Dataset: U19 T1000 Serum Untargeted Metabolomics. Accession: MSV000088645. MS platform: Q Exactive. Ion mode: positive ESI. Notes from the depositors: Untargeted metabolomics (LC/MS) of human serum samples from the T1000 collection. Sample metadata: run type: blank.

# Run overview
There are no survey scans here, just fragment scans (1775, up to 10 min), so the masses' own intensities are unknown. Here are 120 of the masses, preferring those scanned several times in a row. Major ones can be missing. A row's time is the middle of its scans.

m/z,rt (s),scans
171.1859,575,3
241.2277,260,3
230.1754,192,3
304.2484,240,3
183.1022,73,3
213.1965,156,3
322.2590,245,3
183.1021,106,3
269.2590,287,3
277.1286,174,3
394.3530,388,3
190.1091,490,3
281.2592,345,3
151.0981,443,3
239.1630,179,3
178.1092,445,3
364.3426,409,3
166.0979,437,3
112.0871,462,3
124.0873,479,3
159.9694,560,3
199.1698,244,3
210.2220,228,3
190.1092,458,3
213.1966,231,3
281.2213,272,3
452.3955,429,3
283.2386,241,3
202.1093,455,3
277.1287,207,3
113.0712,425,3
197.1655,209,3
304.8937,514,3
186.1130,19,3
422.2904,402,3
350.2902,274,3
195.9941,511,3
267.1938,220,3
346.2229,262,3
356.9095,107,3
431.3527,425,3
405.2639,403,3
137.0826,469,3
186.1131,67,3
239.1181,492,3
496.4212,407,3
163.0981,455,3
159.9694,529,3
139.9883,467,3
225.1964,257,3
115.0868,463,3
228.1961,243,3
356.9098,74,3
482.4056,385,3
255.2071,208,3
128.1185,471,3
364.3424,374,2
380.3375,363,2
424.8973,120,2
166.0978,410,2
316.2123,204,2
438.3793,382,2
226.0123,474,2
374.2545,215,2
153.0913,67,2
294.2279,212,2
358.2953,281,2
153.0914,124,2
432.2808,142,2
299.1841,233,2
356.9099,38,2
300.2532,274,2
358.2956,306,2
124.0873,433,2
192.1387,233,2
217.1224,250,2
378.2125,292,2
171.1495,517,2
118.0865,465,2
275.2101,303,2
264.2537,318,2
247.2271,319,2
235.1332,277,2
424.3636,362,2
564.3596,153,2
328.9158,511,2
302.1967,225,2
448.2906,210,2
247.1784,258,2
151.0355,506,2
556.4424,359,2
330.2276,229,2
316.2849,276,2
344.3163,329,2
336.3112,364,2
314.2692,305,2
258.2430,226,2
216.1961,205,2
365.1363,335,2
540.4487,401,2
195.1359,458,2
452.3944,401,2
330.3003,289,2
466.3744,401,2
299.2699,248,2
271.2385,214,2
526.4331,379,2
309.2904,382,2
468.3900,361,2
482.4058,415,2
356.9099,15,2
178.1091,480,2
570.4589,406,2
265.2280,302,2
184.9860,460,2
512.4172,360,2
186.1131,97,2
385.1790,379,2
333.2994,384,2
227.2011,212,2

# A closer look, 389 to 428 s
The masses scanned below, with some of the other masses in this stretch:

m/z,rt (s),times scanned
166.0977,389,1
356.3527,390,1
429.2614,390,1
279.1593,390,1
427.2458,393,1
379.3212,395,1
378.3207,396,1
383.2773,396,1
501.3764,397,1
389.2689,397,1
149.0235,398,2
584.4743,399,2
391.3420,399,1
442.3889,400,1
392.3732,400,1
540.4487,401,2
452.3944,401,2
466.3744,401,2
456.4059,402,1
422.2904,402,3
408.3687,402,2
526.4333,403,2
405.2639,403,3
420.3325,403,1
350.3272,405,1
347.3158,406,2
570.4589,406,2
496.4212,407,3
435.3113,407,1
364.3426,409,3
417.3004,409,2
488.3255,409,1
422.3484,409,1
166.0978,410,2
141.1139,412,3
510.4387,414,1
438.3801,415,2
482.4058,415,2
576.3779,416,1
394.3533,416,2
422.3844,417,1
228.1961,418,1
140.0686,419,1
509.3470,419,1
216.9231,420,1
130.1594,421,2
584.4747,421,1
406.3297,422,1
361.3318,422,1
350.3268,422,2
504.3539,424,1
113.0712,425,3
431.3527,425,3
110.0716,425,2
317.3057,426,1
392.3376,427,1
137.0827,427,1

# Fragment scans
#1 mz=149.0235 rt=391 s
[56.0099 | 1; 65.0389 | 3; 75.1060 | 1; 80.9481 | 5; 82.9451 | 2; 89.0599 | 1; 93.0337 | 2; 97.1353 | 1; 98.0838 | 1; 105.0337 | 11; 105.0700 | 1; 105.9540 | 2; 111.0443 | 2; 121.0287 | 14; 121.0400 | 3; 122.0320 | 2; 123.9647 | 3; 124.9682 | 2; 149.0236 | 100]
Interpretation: Ion formula C8H5O3+; adduct and structure open.
Peak formulas, by exact mass: 65.0389 C5H5+ loss of C3O3; 93.0337 C6H5O+ loss of C2O2; 105.0337 C7H5O+ loss of CO2; 121.0287 C7H5O2+ loss of CO; 149.0236 C8H5O3+ precursor

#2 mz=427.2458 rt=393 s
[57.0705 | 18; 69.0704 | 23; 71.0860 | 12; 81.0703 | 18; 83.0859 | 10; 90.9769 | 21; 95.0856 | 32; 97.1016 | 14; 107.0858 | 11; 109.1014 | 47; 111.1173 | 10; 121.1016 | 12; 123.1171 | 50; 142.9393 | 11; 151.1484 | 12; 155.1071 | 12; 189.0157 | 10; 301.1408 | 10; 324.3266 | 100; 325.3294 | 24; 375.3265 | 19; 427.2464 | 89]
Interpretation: Fragments with one fitting formula: 155.1071 C9H15O2+, 151.1484 C11H19+, 123.1171 C9H15+, 121.1016 C9H13+, 111.1173 C8H15+, 109.1014 C8H13+, 107.0858 C8H11+, 97.1016 C7H13+, 95.0856 C7H11+, 83.0859 C6H11+, 81.0703 C6H9+, 71.0860 C5H11+, 69.0704 C5H9+, 57.0705 C4H9+. No formula scored well. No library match.

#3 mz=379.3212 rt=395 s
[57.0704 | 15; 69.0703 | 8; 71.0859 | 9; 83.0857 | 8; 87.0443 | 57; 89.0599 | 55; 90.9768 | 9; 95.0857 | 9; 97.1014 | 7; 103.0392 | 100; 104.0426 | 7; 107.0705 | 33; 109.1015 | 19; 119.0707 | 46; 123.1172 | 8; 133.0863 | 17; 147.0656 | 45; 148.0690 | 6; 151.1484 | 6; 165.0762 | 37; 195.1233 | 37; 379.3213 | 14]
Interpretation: Ion formula probably C24H43O3+.
Peak formulas, by exact mass: 57.0704 C4H9+; 69.0703 C5H9+; 71.0859 C5H11+; 83.0857 C6H11+; 87.0443 C4H7O2+; 95.0857 C7H11+; 97.1014 C7H13+; 103.0392 C4H7O3+; 107.0705 C4H11O3+; 109.1015 C8H13+; 119.0707 C5H11O3+; 123.1172 C9H15+; 151.1484 C11H19+; 379.3213 C24H43O3+ precursor

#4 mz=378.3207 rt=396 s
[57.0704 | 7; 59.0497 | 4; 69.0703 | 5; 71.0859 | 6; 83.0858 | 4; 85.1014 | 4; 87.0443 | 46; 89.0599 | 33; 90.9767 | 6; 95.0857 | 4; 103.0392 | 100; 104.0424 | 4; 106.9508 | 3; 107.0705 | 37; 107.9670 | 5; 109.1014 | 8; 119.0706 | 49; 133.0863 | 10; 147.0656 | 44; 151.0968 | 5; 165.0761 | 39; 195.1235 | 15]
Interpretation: Fragments with one fitting formula: 165.0761 C6H13O5+, 147.0656 C6H11O4+, 133.0863 C6H13O3+, 119.0706 C5H11O3+, 109.1014 C8H13+, 107.0705 C4H11O3+, 103.0392 C4H7O3+, 89.0599 C4H9O2+, 87.0443 C4H7O2+, 71.0859 C5H11+, 57.0704 C4H9+. Possible markers: 89.0599 (polyethylene glycol unit). Candidate ion formulas, none certain: C20H44NO5+ 0.38. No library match.

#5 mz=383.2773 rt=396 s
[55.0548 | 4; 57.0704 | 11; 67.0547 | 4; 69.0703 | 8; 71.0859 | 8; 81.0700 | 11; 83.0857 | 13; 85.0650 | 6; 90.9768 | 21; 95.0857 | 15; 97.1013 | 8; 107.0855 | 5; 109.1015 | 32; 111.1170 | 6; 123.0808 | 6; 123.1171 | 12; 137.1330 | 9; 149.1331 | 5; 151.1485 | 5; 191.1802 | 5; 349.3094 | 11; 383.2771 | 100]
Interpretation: Fragments with one fitting formula: 151.1485 C11H19+, 149.1331 C11H17+, 137.1330 C10H17+, 123.1171 C9H15+, 111.1170 C8H15+, 109.1015 C8H13+, 107.0855 C8H11+, 97.1013 C7H13+, 95.0857 C7H11+, 85.0650 C5H9O+, 83.0857 C6H11+, 81.0700 C6H9+, 71.0859 C5H11+, 69.0703 C5H9+, 67.0547 C5H7+, 57.0704 C4H9+, 55.0548 C4H7+. No formula scored well. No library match.

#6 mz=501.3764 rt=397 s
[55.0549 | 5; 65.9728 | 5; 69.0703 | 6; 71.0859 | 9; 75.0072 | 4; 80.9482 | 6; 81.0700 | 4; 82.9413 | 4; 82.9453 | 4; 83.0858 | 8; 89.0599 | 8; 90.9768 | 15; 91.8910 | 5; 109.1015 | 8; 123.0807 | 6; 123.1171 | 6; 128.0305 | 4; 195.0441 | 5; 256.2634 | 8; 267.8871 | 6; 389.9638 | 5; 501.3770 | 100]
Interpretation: Ion formula probably C26H54NaO7+. Another ion of the same compound would help confirm this.

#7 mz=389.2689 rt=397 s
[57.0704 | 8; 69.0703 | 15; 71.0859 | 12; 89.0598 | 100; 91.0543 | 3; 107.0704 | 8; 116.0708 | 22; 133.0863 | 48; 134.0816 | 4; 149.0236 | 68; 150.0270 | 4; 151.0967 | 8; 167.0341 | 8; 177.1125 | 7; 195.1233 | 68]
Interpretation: Ion formula probably C24H37O4+.
Peak formulas, by exact mass: 57.0704 C4H9+; 69.0703 C5H9+; 71.0859 C5H11+; 107.0704 C4H11O3+; 149.0236 C8H5O3+; 151.0967 C6H15O4+; 167.0341 C8H7O4+

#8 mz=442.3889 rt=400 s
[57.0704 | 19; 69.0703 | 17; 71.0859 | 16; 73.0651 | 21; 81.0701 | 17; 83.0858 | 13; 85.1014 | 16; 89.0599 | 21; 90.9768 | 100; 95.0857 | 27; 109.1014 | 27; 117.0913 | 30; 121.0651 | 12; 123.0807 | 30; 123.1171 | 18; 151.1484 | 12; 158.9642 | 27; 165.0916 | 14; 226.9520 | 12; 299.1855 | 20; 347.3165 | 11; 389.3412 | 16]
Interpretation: Fragments with one fitting formula: 151.1484 C11H19+, 123.1171 C9H15+, 121.0651 C8H9O+, 117.0913 C6H13O2+, 109.1014 C8H13+, 95.0857 C7H11+, 89.0599 C4H9O2+, 85.1014 C6H13+, 83.0858 C6H11+, 81.0701 C6H9+, 73.0651 C4H9O+, 71.0859 C5H11+, 69.0703 C5H9+, 57.0704 C4H9+. Possible markers: 89.0599 (polyethylene glycol unit). No formula scored well. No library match.

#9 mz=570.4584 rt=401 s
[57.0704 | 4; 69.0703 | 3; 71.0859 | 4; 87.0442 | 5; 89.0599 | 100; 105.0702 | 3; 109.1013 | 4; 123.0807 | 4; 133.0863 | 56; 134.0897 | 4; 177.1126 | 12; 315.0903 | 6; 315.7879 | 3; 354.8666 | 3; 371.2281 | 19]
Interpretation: C29H64NO9+; most likely C29H60O9 as [M+NH4]+. No structure assigned.
Candidates for C29H60O9 [M+NH4]+, with the chance of each: CCCCCCCCCCCC(C)OCCOCCOCCOCCOCCOCCOCCOCCO, p=0.26; CCCCCCCCCCCCCOCCOCCOCCOCCOCCOCCOCCOCCO, p=0.14; CCCCCCCCCCC(CC)OCCOCCOCCOCCOCCOCCOCCOCCO (in silico), p=0.04; CCCCCCC(CCCCCC)OCCOCCOCCOCCOCCOCCOCCOCCO (in silico), p=0.03; something else, p=0.53
Peak formulas, by exact mass: 57.0704 C4H9+; 87.0442 C4H7O2+; 89.0599 C4H9O2+; 133.0863 C6H13O3+; 177.1126 C8H17O4+; 371.2281 C16H35O9+

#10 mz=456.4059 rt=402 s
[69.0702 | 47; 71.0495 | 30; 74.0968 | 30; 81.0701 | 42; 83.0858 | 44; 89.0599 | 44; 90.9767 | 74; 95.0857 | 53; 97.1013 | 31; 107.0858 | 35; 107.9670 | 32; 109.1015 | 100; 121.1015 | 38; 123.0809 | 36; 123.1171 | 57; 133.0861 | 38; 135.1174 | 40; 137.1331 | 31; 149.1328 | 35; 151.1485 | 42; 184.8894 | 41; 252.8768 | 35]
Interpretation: Ion formula probably C27H54NO4+. This scan alone may not settle the call.
Peak formulas, by exact mass: 69.0702 C5H9+; 71.0495 C4H7O+; 81.0701 C6H9+; 83.0858 C6H11+; 95.0857 C7H11+; 97.1013 C7H13+; 107.0858 C8H11+; 109.1015 C8H13+; 121.1015 C9H13+; 123.1171 C9H15+; 135.1174 C10H15+; 137.1331 C10H17+; 149.1328 C11H17+; 151.1485 C11H19+

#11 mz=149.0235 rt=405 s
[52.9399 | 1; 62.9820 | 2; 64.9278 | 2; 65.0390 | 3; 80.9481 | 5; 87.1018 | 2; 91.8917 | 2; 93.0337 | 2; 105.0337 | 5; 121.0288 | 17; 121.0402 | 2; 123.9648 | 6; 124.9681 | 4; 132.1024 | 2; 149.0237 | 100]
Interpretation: Ion formula C8H5O3+; adduct and structure open.

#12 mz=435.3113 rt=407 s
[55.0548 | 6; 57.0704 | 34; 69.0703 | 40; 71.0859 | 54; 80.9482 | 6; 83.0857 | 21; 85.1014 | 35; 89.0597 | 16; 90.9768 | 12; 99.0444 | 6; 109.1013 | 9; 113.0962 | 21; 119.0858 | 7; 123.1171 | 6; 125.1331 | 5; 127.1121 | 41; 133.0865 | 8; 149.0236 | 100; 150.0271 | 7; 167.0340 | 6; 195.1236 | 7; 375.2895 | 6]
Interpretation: C26H43O5+; most likely C26H42O5 as [M+H]+. No structure assigned. Class: Benzene and substituted derivatives.
Peak formulas, by exact mass: 55.0548 C4H7+; 57.0704 C4H9+; 69.0703 C5H9+; 71.0859 C5H11+; 83.0857 C6H11+; 85.1014 C6H13+; 99.0444 C5H7O2+; 109.1013 C8H13+; 113.0962 C7H13O+; 119.0858 C9H11+; 123.1171 C9H15+; 125.1331 C9H17+; 127.1121 C8H15O+; 149.0236 C8H5O3+; 167.0340 C8H7O4+; 195.1236 C8H19O5+; 375.2895 C24H39O3+ loss of C2H4O2

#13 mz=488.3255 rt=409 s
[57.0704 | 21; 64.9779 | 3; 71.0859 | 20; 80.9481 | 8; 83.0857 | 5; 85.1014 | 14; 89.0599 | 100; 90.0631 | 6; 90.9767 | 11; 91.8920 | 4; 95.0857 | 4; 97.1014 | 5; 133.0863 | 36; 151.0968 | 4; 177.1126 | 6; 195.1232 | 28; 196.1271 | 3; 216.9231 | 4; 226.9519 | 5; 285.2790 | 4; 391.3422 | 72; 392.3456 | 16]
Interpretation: [M+NH4]+ of C22H46O8S; probably CCCCCCCCCCCCCCOCCOCCOCCOCCOS(=O)(=O)O or a near isomer. Class: Organic sulfuric acids and derivatives.
Peak formulas, by exact mass: 57.0704 C4H9+; 71.0859 C5H11+; 83.0857 C6H11+; 85.1014 C6H13+; 89.0599 C4H9O2+; 97.1014 C7H13+; 133.0863 C6H13O3+; 151.0968 C6H15O4+; 177.1126 C8H17O4+; 195.1232 C8H19O5+; 285.2790 C18H37O2+; 391.3422 C22H47O5+ loss of H3NO3S

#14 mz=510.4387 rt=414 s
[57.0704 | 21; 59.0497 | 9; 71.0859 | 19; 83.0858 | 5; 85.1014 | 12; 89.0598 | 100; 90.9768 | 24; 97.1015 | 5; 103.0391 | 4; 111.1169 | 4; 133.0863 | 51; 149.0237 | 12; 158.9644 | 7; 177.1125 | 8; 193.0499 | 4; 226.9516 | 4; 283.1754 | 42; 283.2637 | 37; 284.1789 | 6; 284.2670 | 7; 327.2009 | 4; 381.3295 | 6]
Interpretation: [M+NH4]+ of C27H56O7; a weak lead is CCCCCCCCCCCCCCCOCCOCCOCCOCCOCCOCCO or something close to it. Class: Organooxygen compounds. This scan alone may not settle the call.
Peak formulas, by exact mass: 57.0704 C4H9+; 59.0497 C3H7O+; 71.0859 C5H11+; 83.0858 C6H11+; 85.1014 C6H13+; 97.1015 C7H13+; 103.0391 C4H7O3+; 111.1169 C8H15+; 283.1754 C12H27O7+

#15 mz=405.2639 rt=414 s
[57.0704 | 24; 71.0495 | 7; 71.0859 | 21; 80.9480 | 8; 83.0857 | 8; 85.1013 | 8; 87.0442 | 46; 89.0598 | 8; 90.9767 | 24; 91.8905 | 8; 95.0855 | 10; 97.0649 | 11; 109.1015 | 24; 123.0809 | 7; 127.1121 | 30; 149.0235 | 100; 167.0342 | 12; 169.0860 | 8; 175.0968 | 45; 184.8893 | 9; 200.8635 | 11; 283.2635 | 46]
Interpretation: C24H37O5+; most likely C24H36O5 as [M+H]+. No structure assigned.
Peak formulas, by exact mass: 57.0704 C4H9+; 71.0495 C4H7O+; 71.0859 C5H11+; 83.0857 C6H11+; 85.1013 C6H13+; 87.0442 C4H7O2+; 95.0855 C7H11+; 97.0649 C6H9O+; 109.1015 C8H13+; 127.1121 C8H15O+; 149.0235 C8H5O3+; 167.0342 C8H7O4+; 169.0860 C9H13O3+; 175.0968 C8H15O4+

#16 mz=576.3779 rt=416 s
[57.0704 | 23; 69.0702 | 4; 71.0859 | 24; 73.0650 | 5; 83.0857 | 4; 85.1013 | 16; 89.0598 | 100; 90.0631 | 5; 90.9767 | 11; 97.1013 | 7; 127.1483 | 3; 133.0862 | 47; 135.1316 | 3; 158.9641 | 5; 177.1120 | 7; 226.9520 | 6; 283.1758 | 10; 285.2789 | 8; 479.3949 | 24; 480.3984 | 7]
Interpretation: [M+NH4]+ of C26H54O10S; a weak lead is CCCCCCCCCCCCCCOCCOCCOCCOCCOCCOCCOS(=O)(=O)O or something close to it. Class: Organic sulfuric acids and derivatives.
Peak formulas, by exact mass: 57.0704 C4H9+; 69.0702 C5H9+; 71.0859 C5H11+; 73.0650 C4H9O+; 83.0857 C6H11+; 85.1013 C6H13+; 89.0598 C4H9O2+; 97.1013 C7H13+; 133.0862 C6H13O3+; 177.1120 C8H17O4+; 283.1758 C12H27O7+; 285.2789 C18H37O2+; 479.3949 C26H55O7+ loss of H3NO3S

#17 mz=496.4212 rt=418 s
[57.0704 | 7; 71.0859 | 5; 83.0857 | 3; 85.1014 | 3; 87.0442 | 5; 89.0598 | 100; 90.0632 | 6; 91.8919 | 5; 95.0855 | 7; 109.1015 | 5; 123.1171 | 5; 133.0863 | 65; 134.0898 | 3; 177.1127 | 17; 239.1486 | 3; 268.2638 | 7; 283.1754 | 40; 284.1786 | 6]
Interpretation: Ion formula probably C26H58NO7+.
Candidates for C26H54O7 [M+NH4]+, with the chance of each: 3,6,9,12,15,18-Hexaoxadotriacontan-1-ol, CCCCCCCCCCCCCCOCCOCCOCCOCCOCCOCCO, p=0.41; something else, p=0.59
Peak formulas, by exact mass: 57.0704 C4H9+; 71.0859 C5H11+; 87.0442 C4H7O2+; 95.0855 C7H11+; 109.1015 C8H13+; 123.1171 C9H15+; 268.2638 C17H34NO+; 283.1754 C12H27O7+

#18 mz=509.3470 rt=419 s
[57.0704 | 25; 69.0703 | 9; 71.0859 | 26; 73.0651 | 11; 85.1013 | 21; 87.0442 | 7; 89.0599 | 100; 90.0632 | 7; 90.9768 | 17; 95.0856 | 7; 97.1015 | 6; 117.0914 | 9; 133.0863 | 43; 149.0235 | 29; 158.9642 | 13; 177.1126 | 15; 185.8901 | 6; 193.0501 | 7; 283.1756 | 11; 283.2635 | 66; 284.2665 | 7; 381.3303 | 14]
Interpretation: Candidate ion formulas, none certain: C29H49O7+ 0.59. If C29H49O7+: assigned ions: 283.2635 C18H35O2+, 283.1756 C12H27O7+, 193.0501 C10H9O4+, 149.0235 C8H5O3+, 117.0914 C6H13O2+, 97.1015 C7H13+, 95.0856 C7H11+, 87.0442 C4H7O2+, 85.1013 C6H13+, 73.0651 C4H9O+, 71.0859 C5H11+, 69.0703 C5H9+, 57.0704 C4H9+. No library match.

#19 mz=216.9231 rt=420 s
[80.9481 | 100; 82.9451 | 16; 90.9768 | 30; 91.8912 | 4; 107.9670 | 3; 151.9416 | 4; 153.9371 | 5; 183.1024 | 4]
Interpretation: Likely salt cluster ion: C2O2ClF3Na3+.

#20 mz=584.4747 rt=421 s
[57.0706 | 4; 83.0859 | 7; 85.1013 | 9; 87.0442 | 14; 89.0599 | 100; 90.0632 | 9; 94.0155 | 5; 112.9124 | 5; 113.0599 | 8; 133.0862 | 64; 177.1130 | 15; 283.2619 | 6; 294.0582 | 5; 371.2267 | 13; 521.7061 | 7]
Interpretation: [M+NH4]+ of C30H62O9; a weak lead is CCCCCCCCCCCCCCOCCOCCOCCOCCOCCOCCOCCOCCO or something close to it. Class: Organooxygen compounds.
Peak formulas, by exact mass: 57.0706 C4H9+; 83.0859 C6H11+; 85.1013 C6H13+; 87.0442 C4H7O2+; 89.0599 C4H9O2+; 113.0599 C6H9O2+; 133.0862 C6H13O3+; 177.1130 C8H17O4+

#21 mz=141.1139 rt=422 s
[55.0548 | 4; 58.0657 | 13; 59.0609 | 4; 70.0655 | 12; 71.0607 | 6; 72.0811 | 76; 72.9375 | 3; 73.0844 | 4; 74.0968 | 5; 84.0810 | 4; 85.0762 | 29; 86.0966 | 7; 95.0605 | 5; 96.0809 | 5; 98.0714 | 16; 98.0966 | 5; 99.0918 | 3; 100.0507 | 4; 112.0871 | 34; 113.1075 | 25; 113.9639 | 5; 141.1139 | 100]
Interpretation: Tentatively Methenamine, C1N2CN3CN1CN(C2)C3 (C6H12N4, [M+H]+).
Candidates for C6H12N4 [M+H]+, with the chance of each: Methenamine, C1N2CN3CN1CN(C2)C3, p=0.61; C=NCN(CN=C)CN=C, p=0.06; 1,2,3,4,5,6,7,8-octahydropyrazino[2,3-b]pyrazine, C1CNC2=C(N1)NCCN2, p=0.06; 2-imidazolidin-2-ylideneimidazolidine, C1CNC(=C2NCCN2)N1, p=0.04; something else, p=0.23
Peak formulas, by exact mass: 55.0548 C4H7+ loss of C2H6N4; 58.0657 C3H8N+ loss of C3H5N3; 59.0609 C2H7N2+ loss of C4H6N2; 70.0655 C4H8N+ loss of C2H5N3; 71.0607 C3H7N2+ loss of C3H6N2; 72.0811 C4H10N+ loss of C2H3N3; 74.0968 C4H12N+ loss of C2HN3; 84.0810 C5H10N+ loss of CH3N3; 85.0762 C4H9N2+ loss of C2H4N2; 86.0966 C5H12N+ loss of CHN3; 95.0605 C5H7N2+ loss of CH6N2; 98.0714 C4H8N3+ loss of C2H5N; 99.0918 C5H11N2+ loss of CH2N2; 112.0871 C5H10N3+ loss of CH3N; 141.1139 C6H13N4+ precursor

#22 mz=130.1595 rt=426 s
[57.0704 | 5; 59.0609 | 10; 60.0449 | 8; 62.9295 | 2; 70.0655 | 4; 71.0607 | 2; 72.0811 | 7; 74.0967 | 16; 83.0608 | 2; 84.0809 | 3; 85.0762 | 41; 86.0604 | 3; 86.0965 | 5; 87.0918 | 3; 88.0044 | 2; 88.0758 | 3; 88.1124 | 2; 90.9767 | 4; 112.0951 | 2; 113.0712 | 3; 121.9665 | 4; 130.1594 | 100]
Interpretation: Ion formula C8H20N+; adduct and structure open.

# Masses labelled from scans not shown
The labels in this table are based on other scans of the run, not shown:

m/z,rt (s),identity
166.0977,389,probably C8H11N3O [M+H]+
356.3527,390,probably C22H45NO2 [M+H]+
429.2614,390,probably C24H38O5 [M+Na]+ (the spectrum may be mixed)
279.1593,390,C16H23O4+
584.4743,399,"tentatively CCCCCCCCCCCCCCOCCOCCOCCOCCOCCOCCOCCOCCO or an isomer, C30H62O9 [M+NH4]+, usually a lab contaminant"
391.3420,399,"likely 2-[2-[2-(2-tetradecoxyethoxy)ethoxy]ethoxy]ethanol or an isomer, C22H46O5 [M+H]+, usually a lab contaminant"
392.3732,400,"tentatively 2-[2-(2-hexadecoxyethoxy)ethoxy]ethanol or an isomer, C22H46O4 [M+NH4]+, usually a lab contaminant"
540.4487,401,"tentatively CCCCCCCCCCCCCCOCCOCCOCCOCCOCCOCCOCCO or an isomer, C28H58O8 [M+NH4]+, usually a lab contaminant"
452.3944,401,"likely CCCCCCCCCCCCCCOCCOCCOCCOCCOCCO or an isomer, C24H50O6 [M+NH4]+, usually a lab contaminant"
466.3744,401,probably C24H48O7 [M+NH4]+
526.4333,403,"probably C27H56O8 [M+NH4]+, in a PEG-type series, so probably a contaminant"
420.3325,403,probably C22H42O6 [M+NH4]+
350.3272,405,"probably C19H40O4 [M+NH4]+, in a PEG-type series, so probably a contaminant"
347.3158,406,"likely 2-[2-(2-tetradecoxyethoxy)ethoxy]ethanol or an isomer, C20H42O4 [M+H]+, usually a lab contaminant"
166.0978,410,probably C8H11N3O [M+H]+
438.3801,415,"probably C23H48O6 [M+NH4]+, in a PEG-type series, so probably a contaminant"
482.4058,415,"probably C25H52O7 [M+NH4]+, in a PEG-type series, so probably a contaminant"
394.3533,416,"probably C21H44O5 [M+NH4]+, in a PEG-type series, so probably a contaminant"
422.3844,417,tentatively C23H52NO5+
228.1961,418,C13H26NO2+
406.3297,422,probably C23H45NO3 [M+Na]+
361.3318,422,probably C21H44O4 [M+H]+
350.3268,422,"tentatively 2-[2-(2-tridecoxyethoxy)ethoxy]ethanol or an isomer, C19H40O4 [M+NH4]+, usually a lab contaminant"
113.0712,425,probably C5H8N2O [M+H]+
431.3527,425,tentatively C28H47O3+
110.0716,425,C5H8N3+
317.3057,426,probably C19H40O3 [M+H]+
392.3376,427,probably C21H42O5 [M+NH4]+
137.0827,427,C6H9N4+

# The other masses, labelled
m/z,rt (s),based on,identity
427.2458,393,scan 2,unknown
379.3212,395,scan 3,tentatively C24H43O3+
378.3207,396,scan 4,unknown
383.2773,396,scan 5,unknown
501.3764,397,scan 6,tentatively C26H54NaO7+
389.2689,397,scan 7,tentatively C24H37O4+
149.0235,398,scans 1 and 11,C8H5O3+
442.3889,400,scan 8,unknown
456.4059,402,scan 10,tentatively C27H54NO4+
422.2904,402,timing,probably [M+NH4]+ of the molecule that gives 405.2639 (C24H36O5)
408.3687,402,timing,"probably [M+NH4]+ of the molecule that gives 391.3420 (C22H46O5), usually a lab contaminant"
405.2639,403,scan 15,probably C24H36O5 [M+H]+
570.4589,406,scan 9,"probably C29H60O9 [M+NH4]+, in a PEG-type series, so probably a contaminant"
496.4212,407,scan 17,"tentatively C26H58NO7+, in a PEG-type series, so probably a contaminant"
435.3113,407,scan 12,probably C26H42O5 [M+H]+
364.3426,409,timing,"probably [M+NH4]+ of the molecule that gives 347.3158 (likely 2-[2-(2-tetradecoxyethoxy)ethoxy]ethanol or an isomer), usually a lab contaminant"
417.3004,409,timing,probably [M+H-H2O]+ of the molecule that gives 435.3113 (C26H42O5)
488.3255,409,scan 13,"likely CCCCCCCCCCCCCCOCCOCCOCCOCCOS(=O)(=O)O or an isomer, C22H46O8S [M+NH4]+, usually a lab contaminant"
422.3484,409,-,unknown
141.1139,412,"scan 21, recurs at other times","tentatively Methenamine, C6H12N4 [M+H]+, usually a lab contaminant (perhaps background, or a peak's tail)"
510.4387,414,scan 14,"tentatively CCCCCCCCCCCCCCCOCCOCCOCCOCCOCCOCCO or an isomer, C27H56O7 [M+NH4]+, usually a lab contaminant"
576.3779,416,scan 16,"tentatively CCCCCCCCCCCCCCOCCOCCOCCOCCOCCOCCOS(=O)(=O)O or an isomer, C26H54O10S [M+NH4]+, usually a lab contaminant"
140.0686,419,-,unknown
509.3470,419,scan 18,unknown
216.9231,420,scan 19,probably a salt cluster ion
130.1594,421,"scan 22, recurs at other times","probably C8H20N+ (perhaps background, or a peak's tail)"
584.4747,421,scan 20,"tentatively CCCCCCCCCCCCCCOCCOCCOCCOCCOCCOCCOCCOCCO or an isomer, C30H62O9 [M+NH4]+, usually a lab contaminant"
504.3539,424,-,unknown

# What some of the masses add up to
- At 399 s, 2 masses probably come from one molecule, likely 2-[2-[2-(2-tetradecoxyethoxy)ethoxy]ethoxy]ethanol or an isomer (C22H46O5), usually a lab contaminant: 391.3420 [M+H]+ and 408.3687 [M+NH4]+.
- At 403 s, 2 masses probably come from one molecule, C24H36O5: 405.2639 [M+H]+ and 422.2904 [M+NH4]+.
- At 406 s, 2 masses probably come from one molecule, likely 2-[2-(2-tetradecoxyethoxy)ethoxy]ethanol or an isomer (C20H42O4), usually a lab contaminant: 347.3158 [M+H]+ and 364.3426 [M+NH4]+.
- At 407 s, 2 masses probably come from one molecule, C26H42O5: 435.3113 [M+H]+ and 417.3004 [M+H-H2O]+.